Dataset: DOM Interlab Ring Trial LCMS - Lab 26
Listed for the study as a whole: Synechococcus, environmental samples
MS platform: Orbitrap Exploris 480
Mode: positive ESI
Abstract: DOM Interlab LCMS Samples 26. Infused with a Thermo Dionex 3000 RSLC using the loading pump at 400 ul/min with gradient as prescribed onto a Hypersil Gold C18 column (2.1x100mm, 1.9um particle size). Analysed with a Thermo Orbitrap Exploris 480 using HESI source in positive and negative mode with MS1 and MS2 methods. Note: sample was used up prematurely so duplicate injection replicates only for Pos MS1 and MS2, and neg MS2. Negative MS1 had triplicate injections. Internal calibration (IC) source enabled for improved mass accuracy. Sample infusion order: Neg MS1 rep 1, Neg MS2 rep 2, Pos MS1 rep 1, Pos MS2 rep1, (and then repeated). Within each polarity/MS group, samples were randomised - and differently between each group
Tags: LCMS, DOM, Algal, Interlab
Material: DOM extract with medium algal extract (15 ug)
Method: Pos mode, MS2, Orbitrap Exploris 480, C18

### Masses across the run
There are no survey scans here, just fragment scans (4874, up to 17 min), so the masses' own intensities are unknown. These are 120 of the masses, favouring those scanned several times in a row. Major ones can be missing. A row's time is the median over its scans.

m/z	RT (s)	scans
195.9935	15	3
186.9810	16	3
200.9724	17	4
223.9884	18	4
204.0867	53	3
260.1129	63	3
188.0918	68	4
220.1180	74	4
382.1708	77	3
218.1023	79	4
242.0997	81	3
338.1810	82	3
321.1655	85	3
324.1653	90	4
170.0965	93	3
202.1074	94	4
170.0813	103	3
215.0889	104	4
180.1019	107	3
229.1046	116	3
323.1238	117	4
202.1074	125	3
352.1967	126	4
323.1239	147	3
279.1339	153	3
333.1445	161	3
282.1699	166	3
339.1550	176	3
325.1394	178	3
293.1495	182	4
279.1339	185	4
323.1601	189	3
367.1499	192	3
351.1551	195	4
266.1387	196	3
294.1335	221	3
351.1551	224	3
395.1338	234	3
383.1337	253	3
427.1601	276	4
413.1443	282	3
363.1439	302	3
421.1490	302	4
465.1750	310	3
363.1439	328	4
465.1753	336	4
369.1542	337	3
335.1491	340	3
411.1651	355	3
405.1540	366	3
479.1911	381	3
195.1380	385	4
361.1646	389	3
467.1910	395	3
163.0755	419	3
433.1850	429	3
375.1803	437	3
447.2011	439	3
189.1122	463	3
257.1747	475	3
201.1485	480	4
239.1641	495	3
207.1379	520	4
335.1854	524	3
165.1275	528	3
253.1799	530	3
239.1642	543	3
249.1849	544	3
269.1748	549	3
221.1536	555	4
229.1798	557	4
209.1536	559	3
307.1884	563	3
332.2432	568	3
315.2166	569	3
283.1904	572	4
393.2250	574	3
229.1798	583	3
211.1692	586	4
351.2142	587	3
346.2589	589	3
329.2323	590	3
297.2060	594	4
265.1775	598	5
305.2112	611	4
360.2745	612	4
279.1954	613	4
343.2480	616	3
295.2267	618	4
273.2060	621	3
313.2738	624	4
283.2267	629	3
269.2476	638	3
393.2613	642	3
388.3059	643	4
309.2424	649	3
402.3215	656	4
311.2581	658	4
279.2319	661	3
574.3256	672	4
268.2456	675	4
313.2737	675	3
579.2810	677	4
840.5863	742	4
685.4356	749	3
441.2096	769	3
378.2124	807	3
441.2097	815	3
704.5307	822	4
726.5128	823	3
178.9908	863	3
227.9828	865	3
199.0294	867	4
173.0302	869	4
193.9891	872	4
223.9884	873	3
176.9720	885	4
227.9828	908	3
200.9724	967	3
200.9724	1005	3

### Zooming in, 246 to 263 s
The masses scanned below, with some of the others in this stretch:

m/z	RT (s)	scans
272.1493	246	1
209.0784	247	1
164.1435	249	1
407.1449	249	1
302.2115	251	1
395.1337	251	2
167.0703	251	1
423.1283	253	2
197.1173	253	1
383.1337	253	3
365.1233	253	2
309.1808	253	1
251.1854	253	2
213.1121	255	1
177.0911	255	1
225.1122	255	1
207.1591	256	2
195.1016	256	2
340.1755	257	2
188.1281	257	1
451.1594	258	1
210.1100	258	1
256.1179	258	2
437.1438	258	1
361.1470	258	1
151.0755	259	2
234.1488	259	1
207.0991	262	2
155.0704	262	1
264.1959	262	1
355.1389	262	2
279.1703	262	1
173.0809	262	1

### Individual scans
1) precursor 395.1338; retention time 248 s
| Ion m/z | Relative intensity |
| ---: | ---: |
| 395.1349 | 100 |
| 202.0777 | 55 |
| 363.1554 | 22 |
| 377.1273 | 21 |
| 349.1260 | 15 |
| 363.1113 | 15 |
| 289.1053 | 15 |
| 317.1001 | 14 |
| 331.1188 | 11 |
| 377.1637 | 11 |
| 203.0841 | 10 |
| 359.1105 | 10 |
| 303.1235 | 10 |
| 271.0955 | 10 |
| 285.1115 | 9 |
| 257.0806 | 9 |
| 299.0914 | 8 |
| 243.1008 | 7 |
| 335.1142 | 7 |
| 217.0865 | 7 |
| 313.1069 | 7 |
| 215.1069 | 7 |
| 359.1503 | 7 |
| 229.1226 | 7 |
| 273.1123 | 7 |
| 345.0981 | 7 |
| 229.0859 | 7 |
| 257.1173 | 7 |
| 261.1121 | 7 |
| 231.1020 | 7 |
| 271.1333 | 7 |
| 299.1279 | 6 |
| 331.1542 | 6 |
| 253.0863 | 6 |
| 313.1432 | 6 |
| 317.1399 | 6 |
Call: Ion formula C19H23O9+; adduct and structure open. Another ion of the same compound would help confirm this.

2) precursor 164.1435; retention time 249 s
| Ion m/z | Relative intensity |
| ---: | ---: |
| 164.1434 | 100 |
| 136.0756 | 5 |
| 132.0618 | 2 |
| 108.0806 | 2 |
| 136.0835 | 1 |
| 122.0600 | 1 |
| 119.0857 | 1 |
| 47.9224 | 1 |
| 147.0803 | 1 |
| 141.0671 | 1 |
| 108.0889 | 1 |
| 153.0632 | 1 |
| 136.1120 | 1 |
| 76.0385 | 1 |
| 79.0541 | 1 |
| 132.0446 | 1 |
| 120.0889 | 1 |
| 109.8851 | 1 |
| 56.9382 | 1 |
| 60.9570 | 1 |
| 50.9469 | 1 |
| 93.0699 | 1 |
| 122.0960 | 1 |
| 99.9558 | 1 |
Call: Ion formula C11H18N+; adduct and structure open. This scan alone may not settle the call.

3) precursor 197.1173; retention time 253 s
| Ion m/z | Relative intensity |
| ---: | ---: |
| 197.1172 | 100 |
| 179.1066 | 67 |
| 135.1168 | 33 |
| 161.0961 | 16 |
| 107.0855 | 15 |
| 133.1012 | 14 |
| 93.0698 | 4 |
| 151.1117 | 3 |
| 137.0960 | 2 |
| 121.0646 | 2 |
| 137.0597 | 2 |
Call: Loliolide, C11H16O3, [M+H]+, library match (level 2). SMILES C1C(O)CC(C)(C)C2=CC(=O)OC12C. Class: Organoheterocyclic compounds > Benzofurans.

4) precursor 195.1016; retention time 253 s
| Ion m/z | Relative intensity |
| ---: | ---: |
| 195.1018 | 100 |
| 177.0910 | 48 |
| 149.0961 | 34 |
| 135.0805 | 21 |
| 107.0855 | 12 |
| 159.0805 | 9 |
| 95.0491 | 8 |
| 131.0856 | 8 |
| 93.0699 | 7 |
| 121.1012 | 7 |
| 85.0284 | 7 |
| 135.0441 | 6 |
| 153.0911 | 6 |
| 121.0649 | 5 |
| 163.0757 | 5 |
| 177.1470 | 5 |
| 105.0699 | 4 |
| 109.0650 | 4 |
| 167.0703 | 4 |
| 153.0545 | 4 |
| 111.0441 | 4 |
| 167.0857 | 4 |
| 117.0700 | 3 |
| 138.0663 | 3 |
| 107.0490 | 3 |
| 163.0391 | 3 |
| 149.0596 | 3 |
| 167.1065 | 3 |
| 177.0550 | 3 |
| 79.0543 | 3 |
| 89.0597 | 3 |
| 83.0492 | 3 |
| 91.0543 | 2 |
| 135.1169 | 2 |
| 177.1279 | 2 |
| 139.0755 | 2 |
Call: Fragments: 177.0910 C11H13O2+, 149.0961 C10H13O+, 135.0805 C9H11O+. Ion formula C11H15O3+; adduct and structure open.

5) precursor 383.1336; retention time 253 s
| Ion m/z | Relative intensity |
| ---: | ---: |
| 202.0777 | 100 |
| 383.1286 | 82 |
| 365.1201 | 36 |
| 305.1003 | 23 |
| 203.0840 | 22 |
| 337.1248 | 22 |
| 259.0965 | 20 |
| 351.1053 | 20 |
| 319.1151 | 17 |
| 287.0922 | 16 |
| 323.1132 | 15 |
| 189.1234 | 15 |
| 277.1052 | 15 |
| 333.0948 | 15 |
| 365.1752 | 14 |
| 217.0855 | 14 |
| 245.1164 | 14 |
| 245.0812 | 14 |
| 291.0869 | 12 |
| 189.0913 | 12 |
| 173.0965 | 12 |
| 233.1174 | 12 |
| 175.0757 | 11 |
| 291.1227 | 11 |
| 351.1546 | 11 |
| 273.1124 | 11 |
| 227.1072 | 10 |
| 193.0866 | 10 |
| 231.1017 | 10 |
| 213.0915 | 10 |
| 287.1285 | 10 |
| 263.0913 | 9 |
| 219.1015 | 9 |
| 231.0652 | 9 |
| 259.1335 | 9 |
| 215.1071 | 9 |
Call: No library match. Formula: undetermined. Precursor loses C2H4O2 to 323.1132.

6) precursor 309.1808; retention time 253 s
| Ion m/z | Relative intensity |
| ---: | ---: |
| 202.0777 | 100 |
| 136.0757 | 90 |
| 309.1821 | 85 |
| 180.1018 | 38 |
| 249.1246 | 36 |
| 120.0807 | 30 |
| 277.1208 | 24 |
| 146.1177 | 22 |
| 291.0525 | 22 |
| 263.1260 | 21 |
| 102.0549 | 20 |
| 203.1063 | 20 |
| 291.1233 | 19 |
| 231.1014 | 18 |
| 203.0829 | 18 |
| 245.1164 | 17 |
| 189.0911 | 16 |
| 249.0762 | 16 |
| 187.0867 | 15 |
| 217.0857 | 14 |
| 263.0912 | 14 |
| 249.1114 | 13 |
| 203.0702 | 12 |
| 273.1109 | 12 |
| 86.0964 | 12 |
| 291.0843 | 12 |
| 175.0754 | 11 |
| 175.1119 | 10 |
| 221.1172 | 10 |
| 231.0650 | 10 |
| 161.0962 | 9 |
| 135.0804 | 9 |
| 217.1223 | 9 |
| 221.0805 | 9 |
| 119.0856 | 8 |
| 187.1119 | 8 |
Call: Reads as calcium adduct ion (CaC10H29N4O4+).

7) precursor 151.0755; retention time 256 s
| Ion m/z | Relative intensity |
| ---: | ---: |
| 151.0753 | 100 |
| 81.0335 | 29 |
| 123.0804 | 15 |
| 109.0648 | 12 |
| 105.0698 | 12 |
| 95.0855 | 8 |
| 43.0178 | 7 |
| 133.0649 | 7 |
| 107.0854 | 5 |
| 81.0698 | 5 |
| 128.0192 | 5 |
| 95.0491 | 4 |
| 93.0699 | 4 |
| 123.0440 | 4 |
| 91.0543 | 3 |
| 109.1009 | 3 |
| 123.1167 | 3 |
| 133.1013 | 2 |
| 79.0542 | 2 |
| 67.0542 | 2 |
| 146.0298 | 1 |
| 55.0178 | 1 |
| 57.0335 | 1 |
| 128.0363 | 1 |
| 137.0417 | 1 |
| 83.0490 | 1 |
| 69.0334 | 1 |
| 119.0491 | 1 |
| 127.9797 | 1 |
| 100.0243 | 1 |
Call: Ion formula C9H11O2+; adduct and structure open.

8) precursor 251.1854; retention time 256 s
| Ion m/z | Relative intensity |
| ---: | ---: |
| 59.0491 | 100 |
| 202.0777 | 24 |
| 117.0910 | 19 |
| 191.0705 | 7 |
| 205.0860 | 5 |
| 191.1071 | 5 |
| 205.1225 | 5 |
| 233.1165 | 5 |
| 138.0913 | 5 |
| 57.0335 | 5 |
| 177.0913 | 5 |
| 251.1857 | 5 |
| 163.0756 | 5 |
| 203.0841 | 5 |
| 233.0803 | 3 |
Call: Fragment formulas: 117.0910 C6H13O2+, 59.0491 C3H7O+. Tentatively Tetrapropylene glycol, CC(O)COC(C)COC(C)COC(C)CO (C12H26O5, [M+H]+). Class: Organooxygen compounds.
Possible structures for C12H26O5 [M+H]+ (probability):
Tetrapropylene glycol, CC(O)COC(C)COC(C)COC(C)CO: 68%
CC(O)COC(C)COCC(C)OCC(C)O: 5%
not listed: 27%

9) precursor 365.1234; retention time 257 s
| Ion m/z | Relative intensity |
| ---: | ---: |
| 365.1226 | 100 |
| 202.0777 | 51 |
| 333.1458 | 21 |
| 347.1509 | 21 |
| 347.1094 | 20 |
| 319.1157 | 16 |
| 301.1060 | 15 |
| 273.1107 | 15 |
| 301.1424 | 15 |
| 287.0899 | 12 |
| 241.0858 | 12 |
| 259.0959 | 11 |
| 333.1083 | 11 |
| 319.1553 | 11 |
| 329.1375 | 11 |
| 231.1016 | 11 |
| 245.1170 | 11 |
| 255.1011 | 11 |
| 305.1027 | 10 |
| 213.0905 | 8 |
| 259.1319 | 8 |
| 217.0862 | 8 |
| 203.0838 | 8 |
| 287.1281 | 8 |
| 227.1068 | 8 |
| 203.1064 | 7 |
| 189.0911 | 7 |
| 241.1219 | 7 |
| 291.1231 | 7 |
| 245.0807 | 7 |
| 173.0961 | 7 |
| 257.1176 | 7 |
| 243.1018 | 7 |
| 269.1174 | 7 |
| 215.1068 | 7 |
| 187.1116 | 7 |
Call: Ion formula C18H21O8+; adduct and structure open.

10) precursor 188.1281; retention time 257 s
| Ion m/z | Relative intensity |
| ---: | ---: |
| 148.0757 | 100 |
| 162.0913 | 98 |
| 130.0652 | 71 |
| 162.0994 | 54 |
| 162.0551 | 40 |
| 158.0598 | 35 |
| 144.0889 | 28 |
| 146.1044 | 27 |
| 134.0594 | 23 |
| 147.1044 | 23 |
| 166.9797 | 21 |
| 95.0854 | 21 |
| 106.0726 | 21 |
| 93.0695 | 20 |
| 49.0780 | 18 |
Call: Tentative composition C9H18NO3+. Much of the strong signal is not assigned to this ion.

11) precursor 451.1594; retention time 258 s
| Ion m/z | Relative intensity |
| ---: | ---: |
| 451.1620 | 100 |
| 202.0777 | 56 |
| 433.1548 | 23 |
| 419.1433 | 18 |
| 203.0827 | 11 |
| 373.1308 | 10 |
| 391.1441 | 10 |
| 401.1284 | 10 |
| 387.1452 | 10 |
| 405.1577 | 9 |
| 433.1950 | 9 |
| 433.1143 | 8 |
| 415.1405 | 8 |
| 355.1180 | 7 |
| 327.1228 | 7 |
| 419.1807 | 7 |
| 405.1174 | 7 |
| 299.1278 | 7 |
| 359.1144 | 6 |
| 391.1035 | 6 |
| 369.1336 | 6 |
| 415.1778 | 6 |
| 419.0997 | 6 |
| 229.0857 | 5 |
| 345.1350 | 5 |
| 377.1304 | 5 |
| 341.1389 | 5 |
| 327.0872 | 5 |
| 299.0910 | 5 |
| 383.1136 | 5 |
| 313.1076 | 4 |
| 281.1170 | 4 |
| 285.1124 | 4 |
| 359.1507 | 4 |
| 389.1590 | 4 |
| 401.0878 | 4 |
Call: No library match. Formula: undetermined. Precursor loses C2H6O to 405.1174.

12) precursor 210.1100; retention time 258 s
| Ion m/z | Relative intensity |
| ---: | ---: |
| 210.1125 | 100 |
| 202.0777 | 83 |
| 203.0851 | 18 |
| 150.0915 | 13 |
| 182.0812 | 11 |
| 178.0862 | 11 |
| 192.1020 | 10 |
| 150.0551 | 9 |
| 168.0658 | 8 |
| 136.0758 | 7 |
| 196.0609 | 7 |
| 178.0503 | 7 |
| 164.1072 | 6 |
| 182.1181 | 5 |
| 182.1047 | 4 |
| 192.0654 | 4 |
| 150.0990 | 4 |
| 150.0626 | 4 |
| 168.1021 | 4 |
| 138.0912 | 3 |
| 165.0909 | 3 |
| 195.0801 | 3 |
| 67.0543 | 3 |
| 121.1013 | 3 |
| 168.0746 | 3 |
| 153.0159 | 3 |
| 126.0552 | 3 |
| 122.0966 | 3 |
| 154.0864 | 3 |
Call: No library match. Formula: undetermined. Small ions: 136.0758 C8H10NO+.

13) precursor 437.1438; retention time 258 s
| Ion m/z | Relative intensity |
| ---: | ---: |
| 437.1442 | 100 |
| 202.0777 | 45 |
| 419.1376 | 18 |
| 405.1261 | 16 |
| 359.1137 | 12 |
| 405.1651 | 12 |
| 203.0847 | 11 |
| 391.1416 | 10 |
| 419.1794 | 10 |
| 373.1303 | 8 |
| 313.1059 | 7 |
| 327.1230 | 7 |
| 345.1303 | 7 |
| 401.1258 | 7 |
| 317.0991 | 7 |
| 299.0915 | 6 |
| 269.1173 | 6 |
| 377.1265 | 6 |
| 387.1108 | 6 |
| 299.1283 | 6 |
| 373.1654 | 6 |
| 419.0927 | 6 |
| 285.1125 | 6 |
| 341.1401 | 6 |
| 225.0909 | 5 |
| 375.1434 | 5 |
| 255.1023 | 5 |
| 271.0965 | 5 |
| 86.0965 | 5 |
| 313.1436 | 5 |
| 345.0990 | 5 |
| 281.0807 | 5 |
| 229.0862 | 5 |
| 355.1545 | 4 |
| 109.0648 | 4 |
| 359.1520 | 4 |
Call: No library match. Formula: undetermined. Small ions: 109.0648 C7H9O+, 86.0965 C5H12N+.

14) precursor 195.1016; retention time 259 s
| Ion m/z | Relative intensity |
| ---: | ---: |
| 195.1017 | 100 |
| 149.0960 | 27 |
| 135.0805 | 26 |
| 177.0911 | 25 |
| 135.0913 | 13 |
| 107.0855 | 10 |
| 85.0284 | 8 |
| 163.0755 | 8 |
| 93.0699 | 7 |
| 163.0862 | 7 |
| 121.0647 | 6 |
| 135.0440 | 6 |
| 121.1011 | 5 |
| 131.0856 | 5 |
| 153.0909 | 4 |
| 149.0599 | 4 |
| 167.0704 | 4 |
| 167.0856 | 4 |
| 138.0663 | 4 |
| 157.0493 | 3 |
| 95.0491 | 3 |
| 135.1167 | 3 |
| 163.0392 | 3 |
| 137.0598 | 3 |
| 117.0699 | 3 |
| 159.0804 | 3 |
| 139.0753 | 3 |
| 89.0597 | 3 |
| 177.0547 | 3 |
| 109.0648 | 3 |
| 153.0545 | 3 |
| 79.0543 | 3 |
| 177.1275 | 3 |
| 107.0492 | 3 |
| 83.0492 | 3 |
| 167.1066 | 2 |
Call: Fragment formulas: 177.0911 C11H13O2+, 149.0960 C10H13O+, 135.0805 C9H11O+. Ion C11H15O3+, likely [M+H]+ of C11H14O3; structure open.

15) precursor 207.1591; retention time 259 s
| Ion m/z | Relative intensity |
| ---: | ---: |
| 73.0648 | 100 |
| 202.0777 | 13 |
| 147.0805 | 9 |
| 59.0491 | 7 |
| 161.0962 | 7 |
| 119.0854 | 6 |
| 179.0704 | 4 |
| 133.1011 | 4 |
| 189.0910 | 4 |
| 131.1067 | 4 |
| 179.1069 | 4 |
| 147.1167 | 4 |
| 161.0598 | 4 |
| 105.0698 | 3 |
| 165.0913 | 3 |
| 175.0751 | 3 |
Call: Peaks explained: 119.0854 C9H11+, 73.0648 C4H9O+, 59.0491 C3H7O+. Ion C10H23O4+, likely [M+H]+ of C10H22O4; structure open. Class: Organooxygen compounds.
Possible structures for C10H22O4 [M+H]+ (probability):
COCC(C)OCC(C)OCC(C)O: 23%
2-[2-(2-methoxypropoxy)propoxy]propan-1-ol, COC(C)COC(C)COC(C)CO: 3%
not listed: 74%

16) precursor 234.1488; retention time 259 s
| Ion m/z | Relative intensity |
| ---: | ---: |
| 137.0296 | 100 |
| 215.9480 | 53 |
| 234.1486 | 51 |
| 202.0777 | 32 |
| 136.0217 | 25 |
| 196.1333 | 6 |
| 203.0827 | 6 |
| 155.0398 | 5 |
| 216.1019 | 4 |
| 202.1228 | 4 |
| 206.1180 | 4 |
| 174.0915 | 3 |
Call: Tentative composition C14H20NO2+. Another ion of the same compound would help confirm this.

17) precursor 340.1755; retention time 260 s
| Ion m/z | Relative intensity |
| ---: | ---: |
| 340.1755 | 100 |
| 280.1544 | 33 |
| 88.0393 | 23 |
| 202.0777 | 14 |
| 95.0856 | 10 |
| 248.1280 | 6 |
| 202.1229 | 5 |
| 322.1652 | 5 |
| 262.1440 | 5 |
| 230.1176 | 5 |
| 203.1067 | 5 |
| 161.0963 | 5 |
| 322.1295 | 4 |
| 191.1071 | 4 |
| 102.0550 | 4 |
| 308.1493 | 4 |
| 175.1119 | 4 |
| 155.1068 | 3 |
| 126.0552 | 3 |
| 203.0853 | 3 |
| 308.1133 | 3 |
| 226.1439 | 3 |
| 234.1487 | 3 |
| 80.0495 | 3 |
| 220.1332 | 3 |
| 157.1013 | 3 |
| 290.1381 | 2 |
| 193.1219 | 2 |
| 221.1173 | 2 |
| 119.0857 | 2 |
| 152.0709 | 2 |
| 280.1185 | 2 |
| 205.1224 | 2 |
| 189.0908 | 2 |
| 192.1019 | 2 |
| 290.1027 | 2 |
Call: Peaks explained: 280.1544 C15H22NO4+, 95.0856 C7H11+, 88.0393 C3H6NO2+. Ion C17H26NO6+, likely [M+H]+ of C17H25NO6; structure open. Class: Carboxylic acids and derivatives.

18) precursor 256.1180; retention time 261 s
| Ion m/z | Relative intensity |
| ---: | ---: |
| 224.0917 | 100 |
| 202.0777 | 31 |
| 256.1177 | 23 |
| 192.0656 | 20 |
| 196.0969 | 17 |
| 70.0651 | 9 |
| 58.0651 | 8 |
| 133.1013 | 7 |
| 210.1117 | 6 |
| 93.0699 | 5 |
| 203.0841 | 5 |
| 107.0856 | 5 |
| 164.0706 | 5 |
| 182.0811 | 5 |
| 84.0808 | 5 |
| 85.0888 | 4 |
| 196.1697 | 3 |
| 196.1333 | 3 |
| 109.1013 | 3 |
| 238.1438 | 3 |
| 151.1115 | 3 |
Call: Reads as calcium adduct ion (CaC9H23NO3Na+).

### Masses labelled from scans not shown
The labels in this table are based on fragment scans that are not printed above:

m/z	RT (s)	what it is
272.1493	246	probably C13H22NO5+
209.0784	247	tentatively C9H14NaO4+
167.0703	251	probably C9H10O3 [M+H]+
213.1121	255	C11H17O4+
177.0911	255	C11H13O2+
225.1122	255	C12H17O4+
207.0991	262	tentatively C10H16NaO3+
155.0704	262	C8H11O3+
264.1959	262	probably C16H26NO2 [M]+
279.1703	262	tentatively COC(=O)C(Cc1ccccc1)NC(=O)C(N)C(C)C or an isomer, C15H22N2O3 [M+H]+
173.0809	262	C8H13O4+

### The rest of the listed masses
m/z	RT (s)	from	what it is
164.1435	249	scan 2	probably C11H18N+
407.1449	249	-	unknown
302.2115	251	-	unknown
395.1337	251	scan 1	probably C19H23O9+
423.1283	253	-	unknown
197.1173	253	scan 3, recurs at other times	putatively Loliolide, C11H16O3 [M+H]+ (perhaps background, or a peak's tail)
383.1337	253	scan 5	unknown
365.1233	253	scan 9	C18H21O8+
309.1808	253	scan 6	probably a calcium adduct ion
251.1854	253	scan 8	tentatively Tetrapropylene glycol, C12H26O5 [M+H]+, usually a lab contaminant
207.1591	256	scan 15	probably C10H22O4 [M+H]+
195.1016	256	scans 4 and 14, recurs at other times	probably C11H14O3 [M+H]+ (perhaps background, or a peak's tail)
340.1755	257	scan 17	probably C17H25NO6 [M+H]+
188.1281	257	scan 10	tentatively C9H18NO3+ (the spectrum may be mixed)
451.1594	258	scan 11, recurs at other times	unknown (perhaps background, or a peak's tail)
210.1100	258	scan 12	unknown
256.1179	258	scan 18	probably a calcium adduct ion
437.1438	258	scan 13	unknown
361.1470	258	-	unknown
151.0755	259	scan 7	C9H11O2+
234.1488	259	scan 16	tentatively C14H20NO2+
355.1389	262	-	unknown